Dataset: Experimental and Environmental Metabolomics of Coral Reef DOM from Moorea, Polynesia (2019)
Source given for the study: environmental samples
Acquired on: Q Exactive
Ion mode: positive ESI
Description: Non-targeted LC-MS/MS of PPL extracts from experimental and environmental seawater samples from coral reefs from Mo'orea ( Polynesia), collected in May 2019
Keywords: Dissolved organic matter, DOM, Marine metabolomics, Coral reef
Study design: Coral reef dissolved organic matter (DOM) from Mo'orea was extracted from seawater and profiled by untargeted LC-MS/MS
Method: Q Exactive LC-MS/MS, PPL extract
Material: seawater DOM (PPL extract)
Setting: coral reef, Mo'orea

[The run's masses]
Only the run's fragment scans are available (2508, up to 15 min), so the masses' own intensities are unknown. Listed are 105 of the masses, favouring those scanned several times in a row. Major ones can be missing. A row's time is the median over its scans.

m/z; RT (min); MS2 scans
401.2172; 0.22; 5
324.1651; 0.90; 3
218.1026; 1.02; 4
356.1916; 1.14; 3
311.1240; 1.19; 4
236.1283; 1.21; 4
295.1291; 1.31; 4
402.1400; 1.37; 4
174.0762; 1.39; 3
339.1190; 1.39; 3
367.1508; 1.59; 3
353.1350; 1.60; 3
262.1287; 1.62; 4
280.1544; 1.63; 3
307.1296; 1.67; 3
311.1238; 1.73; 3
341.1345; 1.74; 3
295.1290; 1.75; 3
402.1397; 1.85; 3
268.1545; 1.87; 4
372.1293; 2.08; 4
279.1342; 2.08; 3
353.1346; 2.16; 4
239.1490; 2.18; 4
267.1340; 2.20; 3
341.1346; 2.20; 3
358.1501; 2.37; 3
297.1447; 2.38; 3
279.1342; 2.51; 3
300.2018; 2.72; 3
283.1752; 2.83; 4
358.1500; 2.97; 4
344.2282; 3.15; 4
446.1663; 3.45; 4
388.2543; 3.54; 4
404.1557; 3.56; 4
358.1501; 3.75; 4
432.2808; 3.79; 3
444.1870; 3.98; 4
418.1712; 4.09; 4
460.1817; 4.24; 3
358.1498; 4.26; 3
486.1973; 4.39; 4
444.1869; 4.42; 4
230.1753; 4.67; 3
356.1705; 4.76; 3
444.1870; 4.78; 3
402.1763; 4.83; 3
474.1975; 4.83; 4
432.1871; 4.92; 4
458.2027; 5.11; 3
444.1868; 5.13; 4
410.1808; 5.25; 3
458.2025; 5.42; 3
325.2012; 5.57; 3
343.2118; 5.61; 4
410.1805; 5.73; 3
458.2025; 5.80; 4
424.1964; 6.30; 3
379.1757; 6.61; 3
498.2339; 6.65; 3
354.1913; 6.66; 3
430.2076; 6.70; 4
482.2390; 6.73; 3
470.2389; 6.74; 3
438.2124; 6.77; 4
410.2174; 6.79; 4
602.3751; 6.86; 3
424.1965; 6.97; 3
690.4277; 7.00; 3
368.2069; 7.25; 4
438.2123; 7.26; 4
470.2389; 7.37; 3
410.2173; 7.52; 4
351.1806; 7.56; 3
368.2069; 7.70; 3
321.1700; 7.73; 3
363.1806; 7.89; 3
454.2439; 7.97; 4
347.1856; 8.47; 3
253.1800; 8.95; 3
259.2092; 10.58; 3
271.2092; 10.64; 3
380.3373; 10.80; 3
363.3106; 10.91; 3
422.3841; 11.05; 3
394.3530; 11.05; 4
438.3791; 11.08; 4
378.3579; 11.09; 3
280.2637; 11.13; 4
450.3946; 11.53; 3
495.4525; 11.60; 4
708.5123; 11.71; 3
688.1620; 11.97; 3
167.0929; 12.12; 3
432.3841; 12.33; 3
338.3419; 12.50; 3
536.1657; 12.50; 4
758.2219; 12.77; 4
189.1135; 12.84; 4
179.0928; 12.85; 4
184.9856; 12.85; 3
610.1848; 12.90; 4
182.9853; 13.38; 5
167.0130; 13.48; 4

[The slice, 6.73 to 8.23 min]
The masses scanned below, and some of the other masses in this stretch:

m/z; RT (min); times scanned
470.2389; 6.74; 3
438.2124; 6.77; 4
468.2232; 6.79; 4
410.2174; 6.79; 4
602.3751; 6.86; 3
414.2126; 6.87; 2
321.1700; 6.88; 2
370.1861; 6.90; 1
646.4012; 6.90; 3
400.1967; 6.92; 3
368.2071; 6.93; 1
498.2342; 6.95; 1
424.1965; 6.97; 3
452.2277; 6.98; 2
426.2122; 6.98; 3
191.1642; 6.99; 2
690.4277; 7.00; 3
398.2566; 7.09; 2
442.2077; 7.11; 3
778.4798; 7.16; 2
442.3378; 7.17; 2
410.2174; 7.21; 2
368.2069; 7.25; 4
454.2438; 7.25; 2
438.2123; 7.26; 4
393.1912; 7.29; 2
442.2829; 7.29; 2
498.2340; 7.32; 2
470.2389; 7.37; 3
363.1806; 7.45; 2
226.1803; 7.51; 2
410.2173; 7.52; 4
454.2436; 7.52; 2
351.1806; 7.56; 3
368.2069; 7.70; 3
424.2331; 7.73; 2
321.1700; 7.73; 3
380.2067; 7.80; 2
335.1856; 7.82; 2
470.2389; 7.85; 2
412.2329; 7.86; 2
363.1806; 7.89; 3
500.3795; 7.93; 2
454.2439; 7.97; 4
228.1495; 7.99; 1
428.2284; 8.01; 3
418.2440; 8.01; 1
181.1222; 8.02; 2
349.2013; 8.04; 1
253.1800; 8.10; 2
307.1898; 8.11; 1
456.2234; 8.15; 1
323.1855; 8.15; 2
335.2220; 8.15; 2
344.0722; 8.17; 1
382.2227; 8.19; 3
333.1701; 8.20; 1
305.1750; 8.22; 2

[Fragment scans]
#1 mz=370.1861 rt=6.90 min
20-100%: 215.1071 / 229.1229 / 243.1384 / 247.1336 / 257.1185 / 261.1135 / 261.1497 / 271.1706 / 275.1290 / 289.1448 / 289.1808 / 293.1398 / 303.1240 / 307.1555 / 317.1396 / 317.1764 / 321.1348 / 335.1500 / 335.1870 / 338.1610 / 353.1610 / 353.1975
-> Composition C18H28NO7+; not identified further. Estimated probability 1.00.

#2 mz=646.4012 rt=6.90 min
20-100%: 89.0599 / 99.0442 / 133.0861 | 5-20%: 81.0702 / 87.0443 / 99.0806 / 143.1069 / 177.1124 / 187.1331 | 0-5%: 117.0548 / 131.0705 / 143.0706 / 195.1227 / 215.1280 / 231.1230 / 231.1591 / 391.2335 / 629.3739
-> Peaks explained: 133.0861 C6H13O3+, 99.0806 C6H11O+, 99.0442 C5H7O2+, 89.0599 C4H9O2+. C29H60NO14+; most likely C29H56O14 as [M+NH4]+. No structure assigned. Estimated probability 0.99. Likely class: Carboxylic acids and derivatives.
Ranked candidates for C29H56O14 [M+NH4]+: C#CCOCCOCCOCCOCCOCCOCCOCCOCCOCCOCCOCCOCCOCCO, p=21%; none of these, p=79%

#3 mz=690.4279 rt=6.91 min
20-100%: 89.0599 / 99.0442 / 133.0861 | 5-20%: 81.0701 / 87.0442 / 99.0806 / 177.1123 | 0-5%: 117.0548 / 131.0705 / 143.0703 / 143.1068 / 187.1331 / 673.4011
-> Fragment formulas: 177.1123 C8H17O4+, 133.0861 C6H13O3+, 99.0806 C6H11O+, 99.0442 C5H7O2+, 89.0599 C4H9O2+, 87.0442 C4H7O2+. C31H64NO15+; most likely C31H60O15 as [M+NH4]+. No structure assigned. Estimated probability 0.99. Likely class: Organooxygen compounds.
Ranked candidates for C31H60O15 [M+NH4]+: C#CCOCCOCCOCCOCCOCCOCCOCCOCCOCCOCCOCCOCCOCCOCCO, p=19%; C=CC(=O)OCCOCCOCCOCCOCCOCCOCCOCCOCCOCCOCCOCCOCCOCC, p=6%; none of these, p=75%

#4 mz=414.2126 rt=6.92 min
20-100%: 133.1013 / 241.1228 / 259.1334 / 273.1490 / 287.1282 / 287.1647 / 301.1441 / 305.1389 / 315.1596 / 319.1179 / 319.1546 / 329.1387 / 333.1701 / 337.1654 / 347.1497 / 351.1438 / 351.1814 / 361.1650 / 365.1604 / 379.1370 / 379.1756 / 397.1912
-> Assigned ions: 379.1756 C20H27O7+, 361.1650 C20H25O6+, 333.1701 C19H25O5+. C20H32NO8+; most likely C20H28O8 as [M+NH4]+. No structure assigned. Estimated probability 0.98.

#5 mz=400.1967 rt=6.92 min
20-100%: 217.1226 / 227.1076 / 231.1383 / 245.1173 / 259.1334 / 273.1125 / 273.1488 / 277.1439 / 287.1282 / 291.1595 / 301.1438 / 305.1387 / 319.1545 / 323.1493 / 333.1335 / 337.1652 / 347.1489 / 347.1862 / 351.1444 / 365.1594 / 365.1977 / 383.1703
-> Assigned product ions: 365.1594 C19H25O7+, 351.1444 C18H23O7+. C19H30NO8+; most likely C19H26O8 as [M+NH4]+. No structure assigned. Estimated probability 0.97.

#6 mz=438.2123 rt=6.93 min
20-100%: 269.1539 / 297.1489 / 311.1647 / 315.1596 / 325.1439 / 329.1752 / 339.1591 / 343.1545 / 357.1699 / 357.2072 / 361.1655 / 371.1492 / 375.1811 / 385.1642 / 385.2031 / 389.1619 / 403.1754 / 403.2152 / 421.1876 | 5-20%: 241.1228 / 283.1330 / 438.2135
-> Assigned product ions: 403.1754 C22H27O7+, 385.1642 C22H25O6+, 357.1699 C21H25O5+. C22H32NO8+; most likely C22H28O8 as [M+NH4]+. No structure assigned. Estimated probability 0.97.

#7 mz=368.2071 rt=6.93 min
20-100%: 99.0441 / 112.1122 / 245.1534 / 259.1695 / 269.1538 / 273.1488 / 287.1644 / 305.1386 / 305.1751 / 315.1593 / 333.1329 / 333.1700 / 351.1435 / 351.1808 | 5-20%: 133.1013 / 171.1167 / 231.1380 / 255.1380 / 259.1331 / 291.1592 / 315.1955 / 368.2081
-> Fragment formulas: 351.1808 C19H27O6+, 333.1700 C19H25O5+, 315.1593 C19H23O4+, 305.1751 C18H25O4+, 305.1386 C17H21O5+, 287.1644 C18H23O3+. Composition C19H30NO6+; not identified further. Estimated probability 1.00.

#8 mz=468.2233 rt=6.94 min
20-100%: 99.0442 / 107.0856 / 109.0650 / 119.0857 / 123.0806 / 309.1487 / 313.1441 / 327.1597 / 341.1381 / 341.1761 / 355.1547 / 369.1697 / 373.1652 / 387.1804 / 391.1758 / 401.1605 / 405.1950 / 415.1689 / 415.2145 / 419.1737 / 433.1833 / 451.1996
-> Peaks explained: 387.1804 C22H27O6+, 99.0442 C5H7O2+. C23H34NO9+; most likely C23H30O9 as [M+NH4]+. No structure assigned. Estimated probability 0.91.

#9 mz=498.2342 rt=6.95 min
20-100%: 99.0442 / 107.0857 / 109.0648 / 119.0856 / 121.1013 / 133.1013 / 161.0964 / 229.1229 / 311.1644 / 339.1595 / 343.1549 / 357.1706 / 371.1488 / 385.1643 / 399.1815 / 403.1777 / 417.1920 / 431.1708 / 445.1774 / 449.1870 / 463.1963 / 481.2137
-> Fragment formulas: 463.1963 C24H31O9+, 431.1708 C23H27O8+, 417.1920 C23H29O7+, 385.1643 C22H25O6+, 107.0857 C8H11+, 99.0442 C5H7O2+. Composition C24H36NO10+; not identified further. Estimated probability 0.99.

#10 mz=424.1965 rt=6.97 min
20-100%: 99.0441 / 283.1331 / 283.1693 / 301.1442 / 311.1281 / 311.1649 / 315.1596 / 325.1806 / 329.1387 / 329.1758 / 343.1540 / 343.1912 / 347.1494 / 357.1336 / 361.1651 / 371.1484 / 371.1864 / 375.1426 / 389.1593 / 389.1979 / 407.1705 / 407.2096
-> Peaks explained: 407.1705 C21H27O8+, 389.1593 C21H25O7+, 361.1651 C20H25O6+, 343.1540 C20H23O5+. C21H30NO8+; most likely C21H26O8 as [M+NH4]+. No structure assigned. Estimated probability 0.94.

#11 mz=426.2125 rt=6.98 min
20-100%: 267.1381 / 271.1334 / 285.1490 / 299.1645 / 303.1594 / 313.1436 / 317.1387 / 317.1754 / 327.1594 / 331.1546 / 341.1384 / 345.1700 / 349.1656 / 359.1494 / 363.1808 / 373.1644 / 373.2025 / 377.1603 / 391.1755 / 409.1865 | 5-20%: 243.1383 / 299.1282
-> Fragment formulas: 409.1865 C21H29O8+, 391.1755 C21H27O7+. C21H32NO8+; most likely C21H28O8 as [M+NH4]+. No structure assigned. Estimated probability 0.93.

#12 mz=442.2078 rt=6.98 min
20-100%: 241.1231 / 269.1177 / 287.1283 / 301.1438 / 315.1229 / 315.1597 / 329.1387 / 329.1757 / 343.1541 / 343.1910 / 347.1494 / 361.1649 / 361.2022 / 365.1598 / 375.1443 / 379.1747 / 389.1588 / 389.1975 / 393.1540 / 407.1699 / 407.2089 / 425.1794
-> Assigned product ions: 407.1699 C21H27O8+, 393.1540 C20H25O8+, 375.1443 C20H23O7+, 361.1649 C20H25O6+, 347.1494 C19H23O6+, 329.1387 C19H21O5+. C21H32NO9+; most likely C21H28O9 as [M+NH4]+. No structure assigned. Estimated probability 0.93.

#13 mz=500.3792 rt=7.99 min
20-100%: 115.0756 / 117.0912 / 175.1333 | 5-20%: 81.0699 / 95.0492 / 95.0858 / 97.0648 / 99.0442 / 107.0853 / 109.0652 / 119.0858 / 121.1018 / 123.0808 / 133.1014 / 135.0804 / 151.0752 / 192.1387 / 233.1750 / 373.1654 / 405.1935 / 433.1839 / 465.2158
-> Fragments: 233.1750 C12H25O4+, 175.1333 C9H19O3+, 117.0912 C6H13O2+, 115.0756 C6H11O2+. Likely PPG (8), CC(O)COC(C)COC(C)COC(C)COC(C)COC(C)COC(C)COC(C)CO or a close isomer (C24H50O9, [M+NH4]+). Estimated probability 0.81. Likely class: Organooxygen compounds.
Ranked candidates for C24H50O9 [M+NH4]+: PPG (8), CC(O)COC(C)COC(C)COC(C)COC(C)COC(C)COC(C)COC(C)CO, p=21%; none of these, p=79%

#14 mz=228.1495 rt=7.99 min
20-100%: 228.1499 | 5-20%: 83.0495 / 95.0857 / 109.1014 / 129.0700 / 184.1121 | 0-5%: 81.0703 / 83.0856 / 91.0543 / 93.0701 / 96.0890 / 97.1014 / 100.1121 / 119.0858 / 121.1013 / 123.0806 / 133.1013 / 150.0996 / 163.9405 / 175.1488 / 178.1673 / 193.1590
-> Assigned ions: 184.1121 C13H14N+, 95.0857 C7H11+. Tentative composition C14H18N3+. Estimated probability 0.77.

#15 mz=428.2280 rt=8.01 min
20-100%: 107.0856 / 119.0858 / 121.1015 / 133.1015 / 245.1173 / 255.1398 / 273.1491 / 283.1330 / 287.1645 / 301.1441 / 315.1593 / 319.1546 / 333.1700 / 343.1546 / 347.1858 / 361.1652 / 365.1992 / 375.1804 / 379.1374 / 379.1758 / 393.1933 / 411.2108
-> Assigned ions: 379.1758 C20H27O7+, 361.1652 C20H25O6+, 333.1700 C19H25O5+, 315.1593 C19H23O4+. Composition C21H34NO8+; not identified further. Estimated probability 0.99.

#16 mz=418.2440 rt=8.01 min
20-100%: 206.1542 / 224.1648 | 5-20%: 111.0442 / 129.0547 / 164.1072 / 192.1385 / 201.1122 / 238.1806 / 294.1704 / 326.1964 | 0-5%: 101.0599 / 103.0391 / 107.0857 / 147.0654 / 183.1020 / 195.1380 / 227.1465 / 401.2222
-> Assigned ions: 326.1964 C17H28NO5+, 238.1806 C14H24NO2+, 224.1648 C13H22NO2+, 206.1542 C13H20NO+, 201.1122 C10H17O4+, 129.0547 C6H9O3+. Tentative composition C20H36NO8+. Estimated probability 0.74.

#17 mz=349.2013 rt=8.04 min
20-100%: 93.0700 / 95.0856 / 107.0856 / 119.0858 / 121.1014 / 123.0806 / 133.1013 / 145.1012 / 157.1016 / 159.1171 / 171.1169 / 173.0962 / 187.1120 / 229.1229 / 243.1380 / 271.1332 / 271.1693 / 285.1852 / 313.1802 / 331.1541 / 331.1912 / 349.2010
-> Fragments: 331.1912 C20H27O4+, 243.1380 C16H19O2+, 95.0856 C7H11+. C20H29O5+; most likely C20H28O5 as [M+H]+. No structure assigned. Estimated probability 0.89.

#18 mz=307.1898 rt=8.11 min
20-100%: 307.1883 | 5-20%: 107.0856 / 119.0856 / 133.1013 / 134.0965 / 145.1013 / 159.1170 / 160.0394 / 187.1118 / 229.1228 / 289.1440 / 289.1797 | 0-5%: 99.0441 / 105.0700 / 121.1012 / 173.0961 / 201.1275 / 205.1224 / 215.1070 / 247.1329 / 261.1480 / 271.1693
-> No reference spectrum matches. Formula: undetermined. Neutral losses: H2O to 289.1797, 2 H2O to 271.1693, C2H6O to 261.1480. Low-mass fragments fit 159.1170 C12H15+, 145.1013 C11H13+, 134.0965 C9H12N+, 119.0856 C9H11+, 107.0856 C8H11+.

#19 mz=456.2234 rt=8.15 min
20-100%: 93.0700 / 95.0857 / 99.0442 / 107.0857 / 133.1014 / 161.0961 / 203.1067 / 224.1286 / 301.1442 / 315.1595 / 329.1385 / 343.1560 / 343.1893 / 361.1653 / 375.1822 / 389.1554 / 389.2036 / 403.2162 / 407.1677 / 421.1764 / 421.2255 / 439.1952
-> Assigned product ions: 361.1653 C20H25O6+, 329.1385 C19H21O5+, 224.1286 C12H18NO3+, 99.0442 C5H7O2+. Tentative composition C22H34NO9+. Estimated probability 0.57.

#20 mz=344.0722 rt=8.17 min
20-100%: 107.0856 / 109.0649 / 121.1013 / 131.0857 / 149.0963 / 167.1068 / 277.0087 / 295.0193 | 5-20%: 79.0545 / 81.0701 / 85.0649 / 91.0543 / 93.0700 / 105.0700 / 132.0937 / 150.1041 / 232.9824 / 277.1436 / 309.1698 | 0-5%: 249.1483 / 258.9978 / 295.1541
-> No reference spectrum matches. Tentative formulas, best first: C15H19ClNO4S+ 0.10. Low-mass fragments fit 131.0857 C10H11+, 121.1013 C9H13+, 109.0649 C7H9O+, 107.0856 C8H11+, 105.0700 C8H9+.

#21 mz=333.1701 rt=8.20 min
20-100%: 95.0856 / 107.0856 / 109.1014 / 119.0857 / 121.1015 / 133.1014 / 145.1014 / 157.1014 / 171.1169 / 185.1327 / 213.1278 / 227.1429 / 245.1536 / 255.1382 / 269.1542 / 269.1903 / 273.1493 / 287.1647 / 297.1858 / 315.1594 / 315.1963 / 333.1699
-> Composition C19H25O5+; not identified further. Estimated probability 1.00.

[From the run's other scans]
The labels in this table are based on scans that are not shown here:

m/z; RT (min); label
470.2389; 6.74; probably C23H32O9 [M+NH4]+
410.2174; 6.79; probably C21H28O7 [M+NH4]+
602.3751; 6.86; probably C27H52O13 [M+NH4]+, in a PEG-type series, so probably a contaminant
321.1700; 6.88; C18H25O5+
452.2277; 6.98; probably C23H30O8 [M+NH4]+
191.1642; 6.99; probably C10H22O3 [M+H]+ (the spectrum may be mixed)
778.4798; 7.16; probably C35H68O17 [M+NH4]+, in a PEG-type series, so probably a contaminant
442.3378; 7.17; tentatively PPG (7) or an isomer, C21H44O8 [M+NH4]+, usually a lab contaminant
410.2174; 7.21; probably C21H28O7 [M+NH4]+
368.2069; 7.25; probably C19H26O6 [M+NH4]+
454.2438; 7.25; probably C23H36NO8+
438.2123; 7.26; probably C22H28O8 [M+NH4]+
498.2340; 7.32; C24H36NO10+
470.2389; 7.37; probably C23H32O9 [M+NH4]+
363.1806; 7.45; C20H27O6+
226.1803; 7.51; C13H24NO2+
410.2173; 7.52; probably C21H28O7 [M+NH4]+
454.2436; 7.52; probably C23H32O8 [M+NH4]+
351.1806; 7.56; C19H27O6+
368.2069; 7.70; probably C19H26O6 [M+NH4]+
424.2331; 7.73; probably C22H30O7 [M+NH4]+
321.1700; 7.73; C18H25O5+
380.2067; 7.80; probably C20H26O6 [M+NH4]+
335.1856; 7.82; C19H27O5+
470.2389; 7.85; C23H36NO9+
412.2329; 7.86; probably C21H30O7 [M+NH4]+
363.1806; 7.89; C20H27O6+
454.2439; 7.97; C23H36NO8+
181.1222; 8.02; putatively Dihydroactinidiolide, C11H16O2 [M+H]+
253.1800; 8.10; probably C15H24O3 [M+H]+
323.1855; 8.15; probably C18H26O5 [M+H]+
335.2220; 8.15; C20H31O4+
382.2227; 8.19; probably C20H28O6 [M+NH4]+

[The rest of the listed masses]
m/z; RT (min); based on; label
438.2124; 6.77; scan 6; probably C22H28O8 [M+NH4]+
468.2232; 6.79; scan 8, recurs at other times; probably C23H30O9 [M+NH4]+ (perhaps background, or a peak's tail)
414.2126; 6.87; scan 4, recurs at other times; probably C20H28O8 [M+NH4]+ (perhaps background, or a peak's tail)
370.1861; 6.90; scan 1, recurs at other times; C18H28NO7+ (perhaps background, or a peak's tail)
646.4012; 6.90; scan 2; probably C29H56O14 [M+NH4]+, in a PEG-type series, so probably a contaminant
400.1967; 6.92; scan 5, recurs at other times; probably C19H26O8 [M+NH4]+ (perhaps background, or a peak's tail)
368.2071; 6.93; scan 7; C19H30NO6+
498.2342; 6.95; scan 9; C24H36NO10+
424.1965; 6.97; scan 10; probably C21H26O8 [M+NH4]+
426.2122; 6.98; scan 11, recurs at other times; probably C21H28O8 [M+NH4]+ (perhaps background, or a peak's tail)
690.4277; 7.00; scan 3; probably C31H60O15 [M+NH4]+, in a PEG-type series, so probably a contaminant
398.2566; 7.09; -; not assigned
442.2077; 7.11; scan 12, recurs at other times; probably C21H28O9 [M+NH4]+ (perhaps background, or a peak's tail)
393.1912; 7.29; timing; probably [M+H]+ of the molecule that gives 410.2174 (C21H28O7)
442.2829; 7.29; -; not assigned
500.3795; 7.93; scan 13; likely PPG (8) or an isomer, C24H50O9 [M+NH4]+, usually a lab contaminant
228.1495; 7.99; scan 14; tentatively C14H18N3+
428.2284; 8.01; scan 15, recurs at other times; C21H34NO8+ (perhaps background, or a peak's tail)
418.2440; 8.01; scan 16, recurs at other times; tentatively C20H36NO8+ (perhaps background, or a peak's tail)
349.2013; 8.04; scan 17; probably C20H28O5 [M+H]+
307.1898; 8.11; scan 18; not assigned
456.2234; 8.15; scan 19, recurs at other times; tentatively C22H34NO9+ (perhaps background, or a peak's tail)
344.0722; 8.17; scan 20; not assigned
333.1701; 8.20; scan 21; C19H25O5+
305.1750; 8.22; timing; probably [M+H-H2O]+ of the molecule that gives 323.1855 (C18H26O5)

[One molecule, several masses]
- At 7.21 min, 2 masses probably come from one molecule, C21H28O7: 410.2174 [M+NH4]+ and 393.1912 [M+H]+.
- At 8.15 min, 2 masses probably come from one molecule, C18H26O5: 323.1855 [M+H]+ and 305.1750 [M+H-H2O]+.